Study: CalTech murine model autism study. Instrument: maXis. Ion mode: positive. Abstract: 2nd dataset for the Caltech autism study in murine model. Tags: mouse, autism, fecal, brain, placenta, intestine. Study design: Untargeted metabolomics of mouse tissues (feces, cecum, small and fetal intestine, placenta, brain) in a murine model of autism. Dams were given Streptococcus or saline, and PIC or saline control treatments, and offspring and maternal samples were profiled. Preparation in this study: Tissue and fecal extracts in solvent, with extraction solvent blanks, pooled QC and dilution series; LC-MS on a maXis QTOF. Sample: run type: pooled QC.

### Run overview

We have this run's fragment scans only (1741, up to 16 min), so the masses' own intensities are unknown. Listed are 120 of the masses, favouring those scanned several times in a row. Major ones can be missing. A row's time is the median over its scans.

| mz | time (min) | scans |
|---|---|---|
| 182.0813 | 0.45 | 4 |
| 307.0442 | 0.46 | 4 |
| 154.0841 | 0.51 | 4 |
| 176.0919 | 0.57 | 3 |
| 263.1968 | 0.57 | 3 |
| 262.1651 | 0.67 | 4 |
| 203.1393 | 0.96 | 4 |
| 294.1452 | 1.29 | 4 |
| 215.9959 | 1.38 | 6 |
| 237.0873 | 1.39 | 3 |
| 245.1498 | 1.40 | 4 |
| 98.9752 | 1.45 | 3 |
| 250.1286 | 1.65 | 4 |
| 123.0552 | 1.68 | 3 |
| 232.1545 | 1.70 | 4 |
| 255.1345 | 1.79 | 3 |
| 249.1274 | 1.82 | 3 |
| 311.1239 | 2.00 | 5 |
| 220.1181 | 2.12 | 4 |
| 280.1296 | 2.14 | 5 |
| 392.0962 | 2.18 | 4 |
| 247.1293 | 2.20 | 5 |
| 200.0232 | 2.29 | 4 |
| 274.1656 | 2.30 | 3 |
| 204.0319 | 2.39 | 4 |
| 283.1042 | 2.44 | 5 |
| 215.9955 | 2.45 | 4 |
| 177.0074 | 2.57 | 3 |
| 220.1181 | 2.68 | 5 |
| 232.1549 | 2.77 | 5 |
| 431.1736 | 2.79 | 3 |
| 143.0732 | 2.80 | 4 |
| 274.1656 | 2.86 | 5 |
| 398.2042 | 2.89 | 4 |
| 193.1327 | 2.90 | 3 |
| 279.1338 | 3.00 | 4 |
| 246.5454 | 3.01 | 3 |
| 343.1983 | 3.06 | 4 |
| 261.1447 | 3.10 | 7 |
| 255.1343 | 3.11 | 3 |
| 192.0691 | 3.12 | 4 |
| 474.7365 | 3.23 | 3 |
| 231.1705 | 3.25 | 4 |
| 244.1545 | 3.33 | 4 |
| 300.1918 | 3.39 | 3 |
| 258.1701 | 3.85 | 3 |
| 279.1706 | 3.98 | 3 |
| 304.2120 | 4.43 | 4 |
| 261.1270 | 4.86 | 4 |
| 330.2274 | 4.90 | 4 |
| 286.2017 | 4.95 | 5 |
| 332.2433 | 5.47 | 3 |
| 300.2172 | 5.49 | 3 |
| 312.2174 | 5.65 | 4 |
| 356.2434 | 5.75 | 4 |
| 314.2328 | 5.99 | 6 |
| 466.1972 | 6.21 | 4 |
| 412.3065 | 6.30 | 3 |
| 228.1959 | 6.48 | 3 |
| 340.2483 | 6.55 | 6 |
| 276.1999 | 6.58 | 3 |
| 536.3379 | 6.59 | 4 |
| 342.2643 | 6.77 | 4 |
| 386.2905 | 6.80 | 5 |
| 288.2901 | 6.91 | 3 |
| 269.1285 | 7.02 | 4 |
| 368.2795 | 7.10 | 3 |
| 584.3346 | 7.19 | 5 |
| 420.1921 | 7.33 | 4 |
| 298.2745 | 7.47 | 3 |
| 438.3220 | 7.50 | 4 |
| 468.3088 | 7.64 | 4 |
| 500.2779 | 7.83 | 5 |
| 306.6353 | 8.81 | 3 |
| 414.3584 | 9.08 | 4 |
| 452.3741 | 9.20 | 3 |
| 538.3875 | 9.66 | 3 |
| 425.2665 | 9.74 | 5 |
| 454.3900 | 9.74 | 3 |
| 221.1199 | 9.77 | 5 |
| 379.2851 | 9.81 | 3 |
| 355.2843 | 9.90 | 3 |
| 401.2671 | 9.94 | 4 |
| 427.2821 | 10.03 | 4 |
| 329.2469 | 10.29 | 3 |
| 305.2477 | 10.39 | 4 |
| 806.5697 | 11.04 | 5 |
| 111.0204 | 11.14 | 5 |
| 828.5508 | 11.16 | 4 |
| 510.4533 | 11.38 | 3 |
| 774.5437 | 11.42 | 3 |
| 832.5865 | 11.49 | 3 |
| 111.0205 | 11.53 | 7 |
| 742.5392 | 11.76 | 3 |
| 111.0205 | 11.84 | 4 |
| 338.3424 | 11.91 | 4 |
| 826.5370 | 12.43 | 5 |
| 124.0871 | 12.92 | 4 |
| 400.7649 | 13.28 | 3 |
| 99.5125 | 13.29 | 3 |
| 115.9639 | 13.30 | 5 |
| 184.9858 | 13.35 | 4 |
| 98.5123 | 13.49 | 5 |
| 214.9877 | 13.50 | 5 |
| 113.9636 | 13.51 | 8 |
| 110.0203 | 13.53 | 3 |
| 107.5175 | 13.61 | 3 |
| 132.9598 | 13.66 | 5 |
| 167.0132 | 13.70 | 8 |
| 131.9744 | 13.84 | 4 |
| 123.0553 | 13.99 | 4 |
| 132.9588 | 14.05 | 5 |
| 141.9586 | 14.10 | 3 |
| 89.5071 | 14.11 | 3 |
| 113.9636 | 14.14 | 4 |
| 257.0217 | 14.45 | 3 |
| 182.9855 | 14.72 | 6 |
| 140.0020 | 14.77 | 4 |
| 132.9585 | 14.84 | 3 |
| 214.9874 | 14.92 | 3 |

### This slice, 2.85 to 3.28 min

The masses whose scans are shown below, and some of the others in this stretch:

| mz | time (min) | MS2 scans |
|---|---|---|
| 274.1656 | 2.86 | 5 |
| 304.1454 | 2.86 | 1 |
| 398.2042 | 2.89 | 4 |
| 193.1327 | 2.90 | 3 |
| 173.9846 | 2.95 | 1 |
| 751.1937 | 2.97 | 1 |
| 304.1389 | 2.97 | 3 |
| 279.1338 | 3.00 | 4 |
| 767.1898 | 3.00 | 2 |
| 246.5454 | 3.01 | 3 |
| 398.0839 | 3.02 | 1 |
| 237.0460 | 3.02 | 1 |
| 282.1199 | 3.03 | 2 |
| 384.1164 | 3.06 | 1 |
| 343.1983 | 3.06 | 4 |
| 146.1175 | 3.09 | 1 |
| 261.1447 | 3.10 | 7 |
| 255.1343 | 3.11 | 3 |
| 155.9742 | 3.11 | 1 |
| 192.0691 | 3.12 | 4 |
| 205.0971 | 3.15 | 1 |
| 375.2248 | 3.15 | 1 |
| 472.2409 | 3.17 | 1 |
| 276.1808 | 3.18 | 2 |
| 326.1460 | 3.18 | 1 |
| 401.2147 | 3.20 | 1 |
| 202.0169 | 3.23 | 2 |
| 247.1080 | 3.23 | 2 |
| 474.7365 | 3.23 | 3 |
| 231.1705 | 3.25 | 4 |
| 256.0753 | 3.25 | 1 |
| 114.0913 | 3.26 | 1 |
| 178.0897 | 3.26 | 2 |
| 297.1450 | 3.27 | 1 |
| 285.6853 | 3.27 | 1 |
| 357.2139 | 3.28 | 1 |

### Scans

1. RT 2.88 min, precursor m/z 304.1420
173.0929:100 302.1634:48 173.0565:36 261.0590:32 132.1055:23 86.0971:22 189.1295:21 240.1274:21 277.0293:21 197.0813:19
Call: Fragments with one fitting formula: 86.0971 C5H12N+. Formula: undetermined. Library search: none.

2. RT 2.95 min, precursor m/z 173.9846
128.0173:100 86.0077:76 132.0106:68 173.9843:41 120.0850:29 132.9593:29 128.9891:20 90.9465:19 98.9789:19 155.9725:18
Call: Formula: undetermined. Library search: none.

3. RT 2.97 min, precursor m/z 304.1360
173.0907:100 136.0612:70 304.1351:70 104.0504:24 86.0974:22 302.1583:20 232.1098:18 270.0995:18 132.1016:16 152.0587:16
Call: Formula: undetermined. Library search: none.

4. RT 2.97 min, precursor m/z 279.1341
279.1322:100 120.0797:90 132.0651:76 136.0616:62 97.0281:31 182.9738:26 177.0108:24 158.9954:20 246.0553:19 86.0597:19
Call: Fragments with one fitting formula: 132.0651 C5H10NO3+, 86.0597 C4H8NO+. Formula: undetermined. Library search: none.

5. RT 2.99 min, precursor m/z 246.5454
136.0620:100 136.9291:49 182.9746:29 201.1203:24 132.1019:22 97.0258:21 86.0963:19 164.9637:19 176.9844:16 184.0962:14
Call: Formula: undetermined. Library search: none.

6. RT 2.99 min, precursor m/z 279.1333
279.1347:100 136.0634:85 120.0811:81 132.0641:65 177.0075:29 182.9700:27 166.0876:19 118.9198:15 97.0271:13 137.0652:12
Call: Fragments with one fitting formula: 120.0811 C8H10N+. Formula: undetermined. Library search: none.

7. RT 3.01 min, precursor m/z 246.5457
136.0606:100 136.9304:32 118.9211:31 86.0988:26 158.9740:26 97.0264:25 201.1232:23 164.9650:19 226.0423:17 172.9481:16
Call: Formula: undetermined. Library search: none.

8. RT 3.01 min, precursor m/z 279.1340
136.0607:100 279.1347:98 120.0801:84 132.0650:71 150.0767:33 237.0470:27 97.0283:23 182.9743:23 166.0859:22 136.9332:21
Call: Ion formula probably C14H19N2O4+. Class: Carboxylic acids and derivatives.
Peak formulas, by exact mass:
- 97.0283: C5H5O2+ (C9H14N2O2 lost)
- 120.0801: C8H10N+ (C6H9NO4 lost)
- 132.0650: C5H10NO3+ (C9H9NO lost)
- 136.0607: C4H10NO4+ (C10H9N lost)
- 150.0767: C5H12NO4+ (C9H7N lost)
- 166.0859: C9H12NO2+ (C5H7NO2 lost)
- 279.1347: C14H19N2O4+ (precursor)
Possible structures for C14H18N2O4 [M+H]+ (probability):
- NC(Cc1ccccc1)C(=O)N1CC(O)CC1C(=O)O 0.39
- not listed 0.61

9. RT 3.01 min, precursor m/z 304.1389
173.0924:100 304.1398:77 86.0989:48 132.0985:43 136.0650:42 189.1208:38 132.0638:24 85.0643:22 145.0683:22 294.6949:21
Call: Fragments with one fitting formula: 173.0924 C7H13N2O3+. Formula: undetermined. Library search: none.

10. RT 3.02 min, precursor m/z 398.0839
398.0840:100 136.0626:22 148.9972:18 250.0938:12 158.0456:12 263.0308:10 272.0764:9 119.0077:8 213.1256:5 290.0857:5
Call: C12H18N5NaO7P+; most likely C12H18N5O7P as [M+Na]+. No structure assigned. Class: Purine nucleotides.
Peak formulas, by exact mass:
- 148.9972: C2H7NaO4P+
- 290.0857: C10H13N5NaO4+ (C2H5O3P lost)
- 398.0840: C12H18N5NaO7P+ (precursor)

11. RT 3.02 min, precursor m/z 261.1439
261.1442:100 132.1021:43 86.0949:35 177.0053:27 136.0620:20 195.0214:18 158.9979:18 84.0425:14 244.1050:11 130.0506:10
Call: Ion formula C11H21N2O5+; adduct and structure open. This scan alone may not settle the call.

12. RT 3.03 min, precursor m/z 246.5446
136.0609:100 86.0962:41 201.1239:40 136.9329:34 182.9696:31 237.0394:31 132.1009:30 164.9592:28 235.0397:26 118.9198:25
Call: Formula: undetermined. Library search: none.

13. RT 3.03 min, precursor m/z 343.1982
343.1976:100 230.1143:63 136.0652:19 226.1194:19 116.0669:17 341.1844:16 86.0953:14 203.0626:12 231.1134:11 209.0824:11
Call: Formula: undetermined. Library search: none.

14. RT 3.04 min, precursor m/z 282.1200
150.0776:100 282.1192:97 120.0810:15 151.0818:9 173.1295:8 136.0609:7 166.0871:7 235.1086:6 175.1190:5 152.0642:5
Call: Ion formula probably C11H16N5O4+. Class: Purine nucleosides.
Peak formulas, by exact mass:
- 120.0810: C8H10N+ (C3H6N4O4 lost)
- 150.0776: C6H8N5+ (C5H8O4 lost)
- 166.0871: C9H12NO2+ (C2H4N4O2 lost)
- 282.1192: C11H16N5O4+ (precursor)

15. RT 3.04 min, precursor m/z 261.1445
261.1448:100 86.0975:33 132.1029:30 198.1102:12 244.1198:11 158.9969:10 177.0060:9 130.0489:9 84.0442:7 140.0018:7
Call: Ion formula C11H21N2O5+; adduct and structure open.

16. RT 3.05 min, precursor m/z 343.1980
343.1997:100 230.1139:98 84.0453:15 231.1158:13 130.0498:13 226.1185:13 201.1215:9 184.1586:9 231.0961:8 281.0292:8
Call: Fragments with one fitting formula: 130.0498 C5H8NO3+, 84.0453 C4H6NO+. Formula: undetermined. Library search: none.

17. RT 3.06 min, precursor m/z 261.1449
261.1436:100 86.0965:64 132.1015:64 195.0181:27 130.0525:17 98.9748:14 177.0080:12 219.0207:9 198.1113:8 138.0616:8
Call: [M+H]+ of C11H20N2O5; a weak lead is gamma-Glutamylleucine, CC(C)CC(NC(=O)CCC(N)C(=O)O)C(=O)O or something close to it. Class: Carboxylic acids and derivatives.
Peak formulas, by exact mass:
- 86.0965: C5H12N+ (C6H9NO5 lost)
- 130.0525: C8H6N2+•
- 132.1015: C6H14NO2+ (C5H7NO3 lost)
- 261.1436: C11H21N2O5+ (precursor)
Possible structures for C11H20N2O5 [M+H]+ (probability):
- gamma-Glutamylleucine, CC(C)CC(NC(=O)CCC(N)C(=O)O)C(=O)O 0.23
- gamma-Glu-Ile, CCC(C)C(NC(=O)CCC(N)C(=O)O)C(=O)O 0.15
- 2-[[(4S)-4-amino-4-carboxybutanoyl]amino]hexanoic acid, CCCCC(NC(=O)CCC(N)C(=O)O)C(=O)O 0.04
- not listed 0.58

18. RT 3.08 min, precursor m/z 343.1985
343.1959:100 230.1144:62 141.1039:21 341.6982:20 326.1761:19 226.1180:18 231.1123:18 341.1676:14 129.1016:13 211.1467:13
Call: Formula: undetermined. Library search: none.

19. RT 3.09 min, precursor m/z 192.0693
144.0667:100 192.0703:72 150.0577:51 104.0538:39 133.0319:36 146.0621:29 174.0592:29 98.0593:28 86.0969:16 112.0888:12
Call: C7H14NO3S+; most likely C7H13NO3S as [M+H]+. No structure assigned. Class: Carboxylic acids and derivatives. This scan alone may not settle the call.
Peak formulas, by exact mass:
- 86.0969: C5H12N+ (C2H2O3S lost)
- 98.0593: C5H8NO+ (C2H6O2S lost)
- 104.0538: C4H10NS+ (C3H4O3 lost)
- 133.0319: C5H9O2S+ (C2H5NO lost)
- 144.0667: C6H10NO3+ (CH4S lost)
- 150.0577: C5H12NO2S+ (C2H2O lost)
- 174.0592: C7H12NO2S+ (H2O lost)
- 192.0703: C7H14NO3S+ (precursor)
Possible structures for C7H13NO3S [M+H]+ (probability):
- N-acetyl-dl-methionine, CSCCC(NC(C)=O)C(=O)O 0.32
- 2-(butanoylamino)-3-sulfanylpropanoic acid, CCCC(=O)NC(CS)C(=O)O 0.16
- not listed 0.52

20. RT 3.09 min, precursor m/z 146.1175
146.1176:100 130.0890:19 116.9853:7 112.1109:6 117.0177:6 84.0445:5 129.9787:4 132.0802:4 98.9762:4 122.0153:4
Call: Ion formula probably C7H16NO2+.

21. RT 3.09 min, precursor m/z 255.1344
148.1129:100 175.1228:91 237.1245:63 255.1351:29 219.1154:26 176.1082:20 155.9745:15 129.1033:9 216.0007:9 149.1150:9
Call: [M+H]+ of C12H18N2O4; best candidate, uncertain: pyrraline, NC(CCCCn1c(C=O)ccc1CO)C(=O)O. This scan alone may not settle the call.
Peak formulas, by exact mass:
- 129.1033: C6H13N2O+ (C6H6O3 lost)
- 148.1129: C10H14N+ (C2H5NO4 lost)
- 175.1228: C11H15N2+ (CH4O4 lost)
- 237.1245: C12H17N2O3+ (H2O lost)
- 255.1351: C12H19N2O4+ (precursor)
Possible structures for C12H18N2O4 [M+H]+ (probability):
- pyrraline, NC(CCCCn1c(C=O)ccc1CO)C(=O)O 0.56
- not listed 0.44

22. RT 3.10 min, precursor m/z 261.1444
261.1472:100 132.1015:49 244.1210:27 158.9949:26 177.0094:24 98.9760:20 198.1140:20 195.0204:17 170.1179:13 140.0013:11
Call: Mass differences fit C5H7NO3 to 132.1015. Fragments with one fitting formula: 170.1179 C9H16NO2+. Formula: undetermined. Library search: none.

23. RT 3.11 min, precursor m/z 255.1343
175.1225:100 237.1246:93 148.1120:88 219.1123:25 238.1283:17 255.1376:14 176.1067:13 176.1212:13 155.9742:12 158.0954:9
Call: [M+H]+ of C12H18N2O4; best candidate, uncertain: pyrraline, NC(CCCCn1c(C=O)ccc1CO)C(=O)O. This scan alone may not settle the call.
Peak formulas, by exact mass:
- 148.1120: C10H14N+ (C2H5NO4 lost)
- 175.1225: C11H15N2+ (CH4O4 lost)
- 176.1067: C11H14NO+ (CH5NO3 lost)
- 219.1123: C12H15N2O2+ (2 H2O lost)
- 237.1246: C12H17N2O3+ (H2O lost)
Possible structures for C12H18N2O4 [M+H]+ (probability):
- pyrraline, NC(CCCCn1c(C=O)ccc1CO)C(=O)O 0.56
- not listed 0.44

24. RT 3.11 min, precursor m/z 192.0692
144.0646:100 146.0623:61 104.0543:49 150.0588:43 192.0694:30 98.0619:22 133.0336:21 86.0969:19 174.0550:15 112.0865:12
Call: Ion formula C7H14NO3S+; adduct and structure open. This scan alone may not settle the call.

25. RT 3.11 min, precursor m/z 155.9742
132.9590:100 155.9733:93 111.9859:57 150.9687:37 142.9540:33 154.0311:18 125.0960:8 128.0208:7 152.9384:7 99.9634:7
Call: Reads as inorganic or metal-containing ion.

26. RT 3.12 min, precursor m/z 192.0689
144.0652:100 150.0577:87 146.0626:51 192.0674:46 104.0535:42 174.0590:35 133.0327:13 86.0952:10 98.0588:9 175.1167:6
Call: C7H14NO3S+; most likely C7H13NO3S as [M+H]+. No structure assigned. Class: Carboxylic acids and derivatives. This scan alone may not settle the call.
Peak formulas, by exact mass:
- 104.0535: C4H10NS+ (C3H4O3 lost)
- 133.0327: C5H9O2S+ (C2H5NO lost)
- 144.0652: C6H10NO3+ (CH4S lost)
- 150.0577: C5H12NO2S+ (C2H2O lost)
- 174.0590: C7H12NO2S+ (H2O lost)
- 192.0674: C7H14NO3S+ (precursor)
Possible structures for C7H13NO3S [M+H]+ (probability):
- N-acetyl-dl-methionine, CSCCC(NC(C)=O)C(=O)O 0.32
- 2-(butanoylamino)-3-sulfanylpropanoic acid, CCCC(=O)NC(CS)C(=O)O 0.16
- not listed 0.52

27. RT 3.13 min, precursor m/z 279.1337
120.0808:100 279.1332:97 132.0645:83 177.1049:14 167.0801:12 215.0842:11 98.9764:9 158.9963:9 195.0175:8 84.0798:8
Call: [M+H]+ of C14H18N2O4; a weak lead is NC(Cc1ccccc1)C(=O)N1CC(O)CC1C(=O)O or something close to it.

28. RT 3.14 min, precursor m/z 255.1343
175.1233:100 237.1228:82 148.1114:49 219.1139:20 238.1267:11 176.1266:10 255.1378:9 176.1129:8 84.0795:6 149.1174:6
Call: [M+H]+ of C12H18N2O4; a weak lead is pyrraline, NC(CCCCn1c(C=O)ccc1CO)C(=O)O or something close to it. Class: Carboxylic acids and derivatives.
Peak formulas, by exact mass:
- 148.1114: C10H14N+ (C2H5NO4 lost)
- 175.1233: C11H15N2+ (CH4O4 lost)
- 219.1139: C12H15N2O2+ (2 H2O lost)
- 237.1228: C12H17N2O3+ (H2O lost)
Possible structures for C12H18N2O4 [M+H]+ (probability):
- pyrraline, NC(CCCCn1c(C=O)ccc1CO)C(=O)O 0.48
- NCCCCC(C(=O)O)n1c(C=O)ccc1CO (in silico) 0.03
- not listed 0.49

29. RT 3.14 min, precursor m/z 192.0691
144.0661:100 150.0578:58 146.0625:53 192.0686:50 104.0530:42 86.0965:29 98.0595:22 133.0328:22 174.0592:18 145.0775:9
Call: C7H14NO3S+; most likely C7H13NO3S as [M+H]+. No structure assigned. Class: Carboxylic acids and derivatives. This scan alone may not settle the call.
Peak formulas, by exact mass:
- 86.0965: C5H12N+ (C2H2O3S lost)
- 98.0595: C5H8NO+ (C2H6O2S lost)
- 104.0530: C4H10NS+ (C3H4O3 lost)
- 133.0328: C5H9O2S+ (C2H5NO lost)
- 144.0661: C6H10NO3+ (CH4S lost)
- 150.0578: C5H12NO2S+ (C2H2O lost)
- 174.0592: C7H12NO2S+ (H2O lost)
- 192.0686: C7H14NO3S+ (precursor)
Possible structures for C7H13NO3S [M+H]+ (probability):
- N-acetyl-dl-methionine, CSCCC(NC(C)=O)C(=O)O 0.32
- 2-(butanoylamino)-3-sulfanylpropanoic acid, CCCC(=O)NC(CS)C(=O)O 0.16
- not listed 0.52

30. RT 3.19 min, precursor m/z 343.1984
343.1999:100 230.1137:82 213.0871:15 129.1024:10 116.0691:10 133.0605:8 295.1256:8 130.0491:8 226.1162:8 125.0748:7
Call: Ion formula probably C15H27N4O5+. The call may need more than this one scan.
Peak formulas, by exact mass:
- 129.1024: C6H13N2O+
- 133.0605: C4H9N2O3+
- 213.0871: C9H13N2O4+ (C6H14N2O lost)
- 230.1137: C9H16N3O4+ (C6H11NO lost)
- 343.1999: C15H27N4O5+ (precursor)

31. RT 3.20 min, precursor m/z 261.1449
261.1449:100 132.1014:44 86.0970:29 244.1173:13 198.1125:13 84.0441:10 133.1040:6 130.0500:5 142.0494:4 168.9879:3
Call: [M+H]+ of C11H20N2O5; a weak lead is 2-[[(4S)-4-amino-4-carboxybutanoyl]amino]hexanoic acid, CCCCC(NC(=O)CCC(N)C(=O)O)C(=O)O or something close to it. Class: Carboxylic acids and derivatives.
Peak formulas, by exact mass:
- 84.0441: C4H6NO+ (C7H15NO4 lost)
- 86.0970: C5H12N+ (C6H9NO5 lost)
- 130.0500: C5H8NO3+ (C6H13NO2 lost)
- 132.1014: C6H14NO2+ (C5H7NO3 lost)
- 142.0494: C6H8NO3+ (C5H13NO2 lost)
- 198.1125: C10H16NO3+ (CH5NO2 lost)
- 244.1173: C11H18NO5+ (NH3 lost)
- 261.1449: C11H21N2O5+ (precursor)

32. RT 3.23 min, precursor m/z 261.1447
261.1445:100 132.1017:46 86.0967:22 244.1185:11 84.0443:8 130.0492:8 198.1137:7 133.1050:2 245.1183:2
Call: Level 2: gamma-Glutamylleucine | C11H20N2O5 | [M+H]+ | CC(C)CC(N=C(O)CCC(N)C(=O)O)C(=O)O Isomers are not excluded.
Peak formulas, by exact mass:
- 84.0443: C4H6NO+ (C7H15NO4 lost)
- 86.0967: C5H12N+ (C6H9NO5 lost)
- 130.0492: C5H8NO3+ (C6H13NO2 lost)
- 132.1017: C6H14NO2+ (C5H7NO3 lost)
- 244.1185: C11H18NO5+ (NH3 lost)
- 261.1445: C11H21N2O5+ (precursor)

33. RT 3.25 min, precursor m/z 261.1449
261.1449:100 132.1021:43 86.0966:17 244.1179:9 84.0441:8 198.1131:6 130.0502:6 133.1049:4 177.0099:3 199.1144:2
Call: [M+H]+ of C11H20N2O5; a weak lead is 2-[[(4S)-4-amino-4-carboxybutanoyl]amino]hexanoic acid, CCCCC(NC(=O)CCC(N)C(=O)O)C(=O)O or something close to it. Class: Carboxylic acids and derivatives.
Peak formulas, by exact mass:
- 84.0441: C4H6NO+ (C7H15NO4 lost)
- 86.0966: C5H12N+ (C6H9NO5 lost)
- 130.0502: C5H8NO3+ (C6H13NO2 lost)
- 132.1021: C6H14NO2+ (C5H7NO3 lost)
- 198.1131: C10H16NO3+ (CH5NO2 lost)
- 244.1179: C11H18NO5+ (NH3 lost)
- 261.1449: C11H21N2O5+ (precursor)

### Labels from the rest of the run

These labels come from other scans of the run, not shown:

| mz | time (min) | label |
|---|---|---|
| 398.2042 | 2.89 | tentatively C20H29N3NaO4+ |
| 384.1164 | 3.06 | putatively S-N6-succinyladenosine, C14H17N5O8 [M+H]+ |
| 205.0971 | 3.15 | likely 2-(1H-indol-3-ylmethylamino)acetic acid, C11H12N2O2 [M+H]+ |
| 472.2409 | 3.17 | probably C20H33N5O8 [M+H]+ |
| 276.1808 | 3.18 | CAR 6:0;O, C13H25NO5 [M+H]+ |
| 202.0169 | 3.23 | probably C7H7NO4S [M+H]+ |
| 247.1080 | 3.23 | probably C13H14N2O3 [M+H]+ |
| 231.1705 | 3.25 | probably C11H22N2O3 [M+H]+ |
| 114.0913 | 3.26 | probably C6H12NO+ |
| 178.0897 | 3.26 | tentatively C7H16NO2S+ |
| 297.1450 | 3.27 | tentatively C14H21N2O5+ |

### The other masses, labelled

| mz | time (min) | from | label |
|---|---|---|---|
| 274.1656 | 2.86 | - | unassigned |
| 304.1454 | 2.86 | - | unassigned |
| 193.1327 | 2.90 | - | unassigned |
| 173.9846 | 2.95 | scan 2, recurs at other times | unassigned (perhaps background, or a peak's tail) |
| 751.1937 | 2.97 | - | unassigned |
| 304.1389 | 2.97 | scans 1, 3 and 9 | unassigned |
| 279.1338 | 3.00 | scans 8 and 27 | tentatively NC(Cc1ccccc1)C(=O)N1CC(O)CC1C(=O)O or an isomer, C14H18N2O4 [M+H]+ |
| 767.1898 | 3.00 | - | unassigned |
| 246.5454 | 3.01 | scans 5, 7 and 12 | unassigned |
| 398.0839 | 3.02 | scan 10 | probably C12H18N5O7P [M+Na]+ |
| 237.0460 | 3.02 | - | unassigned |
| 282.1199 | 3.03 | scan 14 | tentatively C11H16N5O4+ |
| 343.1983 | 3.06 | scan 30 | tentatively C15H27N4O5+ |
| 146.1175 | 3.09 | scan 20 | tentatively C7H16NO2+ |
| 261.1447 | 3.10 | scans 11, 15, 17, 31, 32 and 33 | putatively gamma-Glutamylleucine or an isomer, C11H20N2O5 [M+H]+ |
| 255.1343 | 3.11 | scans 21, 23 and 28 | tentatively pyrraline, C12H18N2O4 [M+H]+ |
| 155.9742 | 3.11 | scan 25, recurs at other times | probably an inorganic or metal-containing ion (perhaps background, or a peak's tail) |
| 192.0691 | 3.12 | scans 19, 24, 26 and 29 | probably C7H13NO3S [M+H]+ |
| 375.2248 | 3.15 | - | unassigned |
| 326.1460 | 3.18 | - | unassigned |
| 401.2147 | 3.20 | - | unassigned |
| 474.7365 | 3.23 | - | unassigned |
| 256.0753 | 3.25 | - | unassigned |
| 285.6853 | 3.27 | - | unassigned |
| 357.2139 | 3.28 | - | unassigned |